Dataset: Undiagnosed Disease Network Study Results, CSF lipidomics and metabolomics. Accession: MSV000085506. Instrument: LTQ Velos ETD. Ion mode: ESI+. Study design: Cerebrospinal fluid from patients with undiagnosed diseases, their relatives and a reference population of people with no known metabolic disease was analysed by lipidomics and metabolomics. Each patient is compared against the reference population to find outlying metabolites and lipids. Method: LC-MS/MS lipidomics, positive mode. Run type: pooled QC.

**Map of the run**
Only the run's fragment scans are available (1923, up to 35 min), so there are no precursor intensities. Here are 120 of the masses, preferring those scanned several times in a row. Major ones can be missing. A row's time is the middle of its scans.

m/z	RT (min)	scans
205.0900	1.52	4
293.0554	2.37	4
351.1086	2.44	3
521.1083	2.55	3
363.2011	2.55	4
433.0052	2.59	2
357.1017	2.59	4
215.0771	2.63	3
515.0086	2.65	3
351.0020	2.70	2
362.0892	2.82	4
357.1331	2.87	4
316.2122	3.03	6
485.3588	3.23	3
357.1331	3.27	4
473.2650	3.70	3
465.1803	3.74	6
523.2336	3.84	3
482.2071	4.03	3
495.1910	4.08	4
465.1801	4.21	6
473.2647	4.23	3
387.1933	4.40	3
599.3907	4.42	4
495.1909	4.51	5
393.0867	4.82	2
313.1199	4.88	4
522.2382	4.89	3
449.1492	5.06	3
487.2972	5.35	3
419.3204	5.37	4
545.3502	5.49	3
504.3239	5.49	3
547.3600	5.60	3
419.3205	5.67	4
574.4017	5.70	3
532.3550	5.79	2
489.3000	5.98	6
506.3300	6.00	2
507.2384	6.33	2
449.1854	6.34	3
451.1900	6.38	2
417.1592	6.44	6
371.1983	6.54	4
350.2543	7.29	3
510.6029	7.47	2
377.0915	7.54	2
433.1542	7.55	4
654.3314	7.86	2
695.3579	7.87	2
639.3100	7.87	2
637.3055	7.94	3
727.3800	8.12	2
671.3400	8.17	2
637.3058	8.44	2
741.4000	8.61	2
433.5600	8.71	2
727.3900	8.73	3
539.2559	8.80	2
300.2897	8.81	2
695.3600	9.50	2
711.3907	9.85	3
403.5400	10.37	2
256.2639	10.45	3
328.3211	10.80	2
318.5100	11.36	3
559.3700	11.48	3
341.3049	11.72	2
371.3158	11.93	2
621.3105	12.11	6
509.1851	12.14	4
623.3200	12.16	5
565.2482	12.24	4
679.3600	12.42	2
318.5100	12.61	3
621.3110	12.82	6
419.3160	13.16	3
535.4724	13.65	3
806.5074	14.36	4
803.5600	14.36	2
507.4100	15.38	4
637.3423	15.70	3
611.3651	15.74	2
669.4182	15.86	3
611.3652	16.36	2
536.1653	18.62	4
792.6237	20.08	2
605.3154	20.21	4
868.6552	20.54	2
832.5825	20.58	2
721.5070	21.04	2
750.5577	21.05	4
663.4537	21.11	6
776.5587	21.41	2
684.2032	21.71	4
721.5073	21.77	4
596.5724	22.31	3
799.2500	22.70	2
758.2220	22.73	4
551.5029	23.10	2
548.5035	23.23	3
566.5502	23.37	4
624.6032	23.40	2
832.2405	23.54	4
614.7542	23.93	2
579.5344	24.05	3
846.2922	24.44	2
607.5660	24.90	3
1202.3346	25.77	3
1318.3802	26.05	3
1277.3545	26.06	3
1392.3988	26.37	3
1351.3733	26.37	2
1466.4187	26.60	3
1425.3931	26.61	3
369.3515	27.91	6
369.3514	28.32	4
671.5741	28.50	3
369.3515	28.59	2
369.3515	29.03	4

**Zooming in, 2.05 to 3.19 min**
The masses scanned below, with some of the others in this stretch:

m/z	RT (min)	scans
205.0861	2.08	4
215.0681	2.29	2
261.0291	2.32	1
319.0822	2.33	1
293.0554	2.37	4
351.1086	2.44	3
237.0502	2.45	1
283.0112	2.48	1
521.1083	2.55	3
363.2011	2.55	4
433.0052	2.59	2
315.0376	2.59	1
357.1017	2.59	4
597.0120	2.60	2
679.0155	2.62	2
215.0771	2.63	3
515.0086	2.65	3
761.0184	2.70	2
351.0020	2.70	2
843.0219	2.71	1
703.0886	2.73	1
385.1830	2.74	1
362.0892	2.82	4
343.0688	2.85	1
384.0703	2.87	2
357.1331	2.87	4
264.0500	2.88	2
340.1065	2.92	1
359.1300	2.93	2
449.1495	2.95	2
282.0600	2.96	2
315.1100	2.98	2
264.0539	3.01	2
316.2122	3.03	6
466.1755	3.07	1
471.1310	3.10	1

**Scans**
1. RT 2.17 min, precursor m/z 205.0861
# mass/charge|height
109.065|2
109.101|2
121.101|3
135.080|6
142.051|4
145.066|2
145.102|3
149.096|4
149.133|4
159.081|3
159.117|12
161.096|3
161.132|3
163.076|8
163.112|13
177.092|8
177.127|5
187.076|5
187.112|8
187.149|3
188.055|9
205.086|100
Ion formula probably C12H13O3+. A better scan would help confirm this.

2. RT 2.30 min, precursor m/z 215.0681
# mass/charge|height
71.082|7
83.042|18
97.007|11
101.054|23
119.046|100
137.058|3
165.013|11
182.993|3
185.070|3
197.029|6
Ion formula probably C11H12NaO3+. A better scan would help confirm this.

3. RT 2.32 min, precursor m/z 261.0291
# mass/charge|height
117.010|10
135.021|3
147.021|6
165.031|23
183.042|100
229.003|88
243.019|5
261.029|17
Likely metal adduct ion.

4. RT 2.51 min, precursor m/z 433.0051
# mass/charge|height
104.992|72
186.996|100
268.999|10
Probably not a sample metabolite as such: salt cluster ion, C10H15O10Na6+.

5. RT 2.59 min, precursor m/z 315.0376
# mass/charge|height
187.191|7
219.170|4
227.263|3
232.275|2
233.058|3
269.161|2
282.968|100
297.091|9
Ion formula probably C7H18NaO8P2+. A better scan would help confirm this. Some main peaks are unassigned, so the spectrum may be mixed.

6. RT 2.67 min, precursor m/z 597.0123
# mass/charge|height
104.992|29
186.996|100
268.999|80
Probably not a sample metabolite as such: salt cluster ion, C14H21O14Na8+.

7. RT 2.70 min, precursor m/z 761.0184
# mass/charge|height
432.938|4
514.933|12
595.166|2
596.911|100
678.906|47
Probably not a sample metabolite as such: salt cluster ion, C18H27O18Na10+. A better scan would help confirm this.

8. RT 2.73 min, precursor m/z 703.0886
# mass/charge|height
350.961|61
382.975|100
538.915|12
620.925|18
Tentative formulas, best first: C25H29NaO20P+ 0.21.

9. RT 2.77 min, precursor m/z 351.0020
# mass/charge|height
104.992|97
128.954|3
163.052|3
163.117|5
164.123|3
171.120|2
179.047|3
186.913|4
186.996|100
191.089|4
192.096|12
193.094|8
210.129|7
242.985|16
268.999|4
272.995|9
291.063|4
Probably not a sample metabolite as such: salt cluster ion, C8H12O8Na5+. A better scan would help confirm this.

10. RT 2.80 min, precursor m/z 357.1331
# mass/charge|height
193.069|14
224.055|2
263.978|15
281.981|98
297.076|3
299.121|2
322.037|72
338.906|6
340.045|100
The ion is C12H25N2O8S+. A better scan would help confirm this. Some main peaks are unassigned, so the spectrum may be mixed.

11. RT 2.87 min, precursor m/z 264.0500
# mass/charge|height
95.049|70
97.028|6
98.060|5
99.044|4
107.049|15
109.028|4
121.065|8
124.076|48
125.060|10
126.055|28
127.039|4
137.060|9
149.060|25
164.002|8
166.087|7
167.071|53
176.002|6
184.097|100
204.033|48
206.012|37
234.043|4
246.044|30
By mass alone: 167.071 C9H11O3+, 137.060 C8H9O2+, 126.055 C6H8NO2+, 125.060 C7H9O2+, 124.076 C7H10NO+, 121.065 C8H9O+, 107.049 C7H7O+, 97.028 C5H5O2+, 95.049 C6H7O+.

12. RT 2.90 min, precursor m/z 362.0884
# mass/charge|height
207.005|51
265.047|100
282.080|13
The ion is C12H21NNaO8S+. A better scan would help confirm this. Some main peaks are unassigned, so the spectrum may be mixed.

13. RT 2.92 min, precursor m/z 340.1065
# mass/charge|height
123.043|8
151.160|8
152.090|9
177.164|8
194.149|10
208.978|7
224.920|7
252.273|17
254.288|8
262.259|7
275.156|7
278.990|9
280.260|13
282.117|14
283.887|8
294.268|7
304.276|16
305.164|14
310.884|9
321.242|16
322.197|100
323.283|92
Ion formula probably C12H22NO8S+. This ion alone may not settle the call.

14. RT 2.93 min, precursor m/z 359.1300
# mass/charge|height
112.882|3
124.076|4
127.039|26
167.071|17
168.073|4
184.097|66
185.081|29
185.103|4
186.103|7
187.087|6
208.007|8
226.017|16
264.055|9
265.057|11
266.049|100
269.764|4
Ion formula probably C12H25N2O8S+. Class: Dioxolopyrans. What was isolated is the M+2 isotope of that ion.

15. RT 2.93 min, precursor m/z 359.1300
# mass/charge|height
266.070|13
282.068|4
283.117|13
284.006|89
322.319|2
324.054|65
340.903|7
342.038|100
The ion is C12H25N2O8S+. What was isolated is the M+2 isotope of that ion.

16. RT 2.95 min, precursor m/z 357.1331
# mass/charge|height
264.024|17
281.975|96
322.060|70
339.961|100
The ion is C12H25N2O8S+. A better scan would help confirm this. Some main peaks are unassigned, so the spectrum may be mixed.

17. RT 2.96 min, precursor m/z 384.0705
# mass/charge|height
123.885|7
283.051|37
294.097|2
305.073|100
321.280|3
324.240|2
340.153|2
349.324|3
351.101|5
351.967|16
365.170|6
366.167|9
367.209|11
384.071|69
No annotation.

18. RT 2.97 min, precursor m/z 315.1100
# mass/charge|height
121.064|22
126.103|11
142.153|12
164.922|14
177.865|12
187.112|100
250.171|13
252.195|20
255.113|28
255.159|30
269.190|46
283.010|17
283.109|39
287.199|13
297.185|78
By mass alone: 121.064 C8H9O+.

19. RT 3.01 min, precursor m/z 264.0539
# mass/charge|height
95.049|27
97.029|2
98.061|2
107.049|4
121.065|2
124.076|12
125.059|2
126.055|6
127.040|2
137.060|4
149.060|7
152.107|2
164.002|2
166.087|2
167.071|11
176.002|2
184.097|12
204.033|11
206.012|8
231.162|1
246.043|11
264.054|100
Ion formula probably C9H14NO6S+. A better scan would help confirm this.
Fragment ions:
264.054 C9H14NO6S+ (precursor)
246.043 C9H12NO5S+ (H2O lost)
206.012 C6H8NO5S+ (C3H6O lost)
204.033 C7H10NO4S+ (C2H4O2 lost)
184.097 C9H14NO3+ (SO3 lost)
176.002 C5H6NO4S+ (C4H8O2 lost)
167.071 C9H11O3+ (H3NO3S lost)
166.087 C9H12NO2+ (H2O4S lost)
164.002 C4H6NO4S+
137.060 C8H9O2+
127.040 C6H7O3+
126.055 C6H8NO2+
125.059 C7H9O2+
124.076 C7H10NO+
121.065 C8H9O+
107.049 C7H7O+
98.061 C5H8NO+
97.029 C5H5O2+
95.049 C6H7O+

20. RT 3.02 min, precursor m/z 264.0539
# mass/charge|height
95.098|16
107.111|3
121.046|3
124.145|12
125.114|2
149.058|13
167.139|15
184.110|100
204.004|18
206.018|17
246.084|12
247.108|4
Ion formula probably C9H14NO6S+. A better scan would help confirm this. Some main peaks are unassigned, so the spectrum may be mixed.

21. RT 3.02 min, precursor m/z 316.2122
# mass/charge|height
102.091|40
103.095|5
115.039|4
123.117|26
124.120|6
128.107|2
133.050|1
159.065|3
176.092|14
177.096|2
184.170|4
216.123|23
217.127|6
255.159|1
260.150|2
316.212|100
[M+H]+ of C16H29NO5; best candidate, uncertain: COC(=O)CCC(=O)OCCN1C(C)(C)CC(O)CC1(C)C.
Fragment ions:
316.212 C16H30NO5+ (precursor)
260.150 C12H22NO5+ (C4H8 lost)
216.123 C10H18NO4+
184.170 C11H22NO+
176.092 C7H14NO4+
159.065 C7H11O4+
128.107 C7H14NO+
123.117 C9H15+
115.039 C5H7O3+
102.091 C5H12NO+
Candidates for C16H29NO5 [M+H]+, with the chance of each:
COC(=O)CCC(=O)OCCN1C(C)(C)CC(O)CC1(C)C, p=60%
C=C(CC(=O)OC)OOCCN1C(C)(C)CC(O)CC1(C)C, p=7%
COC(=O)CCC(=O)OCCN1C(C)(C)CCC(O)C1(C)C, p=5%
none of these, p=28%

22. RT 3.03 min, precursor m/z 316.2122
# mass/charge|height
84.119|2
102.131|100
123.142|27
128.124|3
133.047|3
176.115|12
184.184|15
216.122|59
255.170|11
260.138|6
The ion is C16H30NO5+. A better scan would help confirm this. Some main peaks are unassigned, so the spectrum may be mixed.

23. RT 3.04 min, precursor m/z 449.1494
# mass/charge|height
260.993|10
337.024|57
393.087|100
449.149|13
Losses from the precursor: C4H8 to 393.087. Tentative formulas, best first: C19H31O8P2+ 0.35.

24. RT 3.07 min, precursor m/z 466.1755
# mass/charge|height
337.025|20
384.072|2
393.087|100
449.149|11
Losses from the precursor: NH3 to 449.149. Tentative formulas, best first: C28H24N3O4+ 0.65. Under C28H24N3O4+: assigned product ions: 449.149 C28H21N2O4+, 393.087 C24H13N2O4+.

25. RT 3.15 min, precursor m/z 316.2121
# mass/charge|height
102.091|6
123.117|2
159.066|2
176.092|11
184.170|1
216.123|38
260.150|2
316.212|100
[M+H]+ of C16H29NO5; best candidate, uncertain: COC(=O)CCC(=O)OCCN1C(C)(C)CC(O)CC1(C)C.
Fragment ions:
316.212 C16H30NO5+ (precursor)
260.150 C12H22NO5+ (C4H8 lost)
216.123 C10H18NO4+
176.092 C7H14NO4+
159.066 C7H11O4+
123.117 C9H15+
102.091 C5H12NO+
Candidates for C16H29NO5 [M+H]+, with the chance of each:
COC(=O)CCC(=O)OCCN1C(C)(C)CC(O)CC1(C)C, p=65%
C=C(CC(=O)OC)OOCCN1C(C)(C)CC(O)CC1(C)C, p=6%
COC(=O)CCC(=O)OCCN1C(C)(C)CCC(O)C1(C)C, p=3%
none of these, p=26%

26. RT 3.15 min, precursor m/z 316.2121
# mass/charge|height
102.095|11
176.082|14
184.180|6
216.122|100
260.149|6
The ion is C16H30NO5+. A better scan would help confirm this.

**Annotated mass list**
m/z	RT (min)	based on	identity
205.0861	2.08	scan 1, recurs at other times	tentatively C12H13O3+ (perhaps background, or a peak's tail)
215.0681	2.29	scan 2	tentatively C11H12NaO3+
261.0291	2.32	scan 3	probably a metal adduct ion
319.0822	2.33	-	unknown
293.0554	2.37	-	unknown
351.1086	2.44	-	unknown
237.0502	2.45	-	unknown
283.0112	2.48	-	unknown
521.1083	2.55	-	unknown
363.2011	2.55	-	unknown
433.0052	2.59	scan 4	probably a salt cluster ion
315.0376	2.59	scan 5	tentatively C7H18NaO8P2+ (the spectrum may be mixed)
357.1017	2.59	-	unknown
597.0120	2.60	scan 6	probably a salt cluster ion
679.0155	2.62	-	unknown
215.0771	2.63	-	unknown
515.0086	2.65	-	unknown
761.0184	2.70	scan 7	probably a salt cluster ion
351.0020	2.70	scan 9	probably a salt cluster ion
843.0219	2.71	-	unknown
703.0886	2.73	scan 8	unknown
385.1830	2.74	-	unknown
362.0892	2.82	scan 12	probably C12H21NNaO8S+ (the spectrum may be mixed)
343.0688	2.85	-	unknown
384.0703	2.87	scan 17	unknown
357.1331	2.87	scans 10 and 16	probably C12H25N2O8S+ (the spectrum may be mixed)
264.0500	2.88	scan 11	unknown
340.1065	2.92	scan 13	tentatively C12H22NO8S+
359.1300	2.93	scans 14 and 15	perhaps an isotope peak of C12H25N2O8S+
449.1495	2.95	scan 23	unknown
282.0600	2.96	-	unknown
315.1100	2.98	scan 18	unknown
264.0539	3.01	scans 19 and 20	tentatively C9H14NO6S+
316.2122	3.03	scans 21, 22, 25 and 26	tentatively COC(=O)CCC(=O)OCCN1C(C)(C)CC(O)CC1(C)C, C16H29NO5 [M+H]+, usually a lab contaminant
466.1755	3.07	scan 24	unknown
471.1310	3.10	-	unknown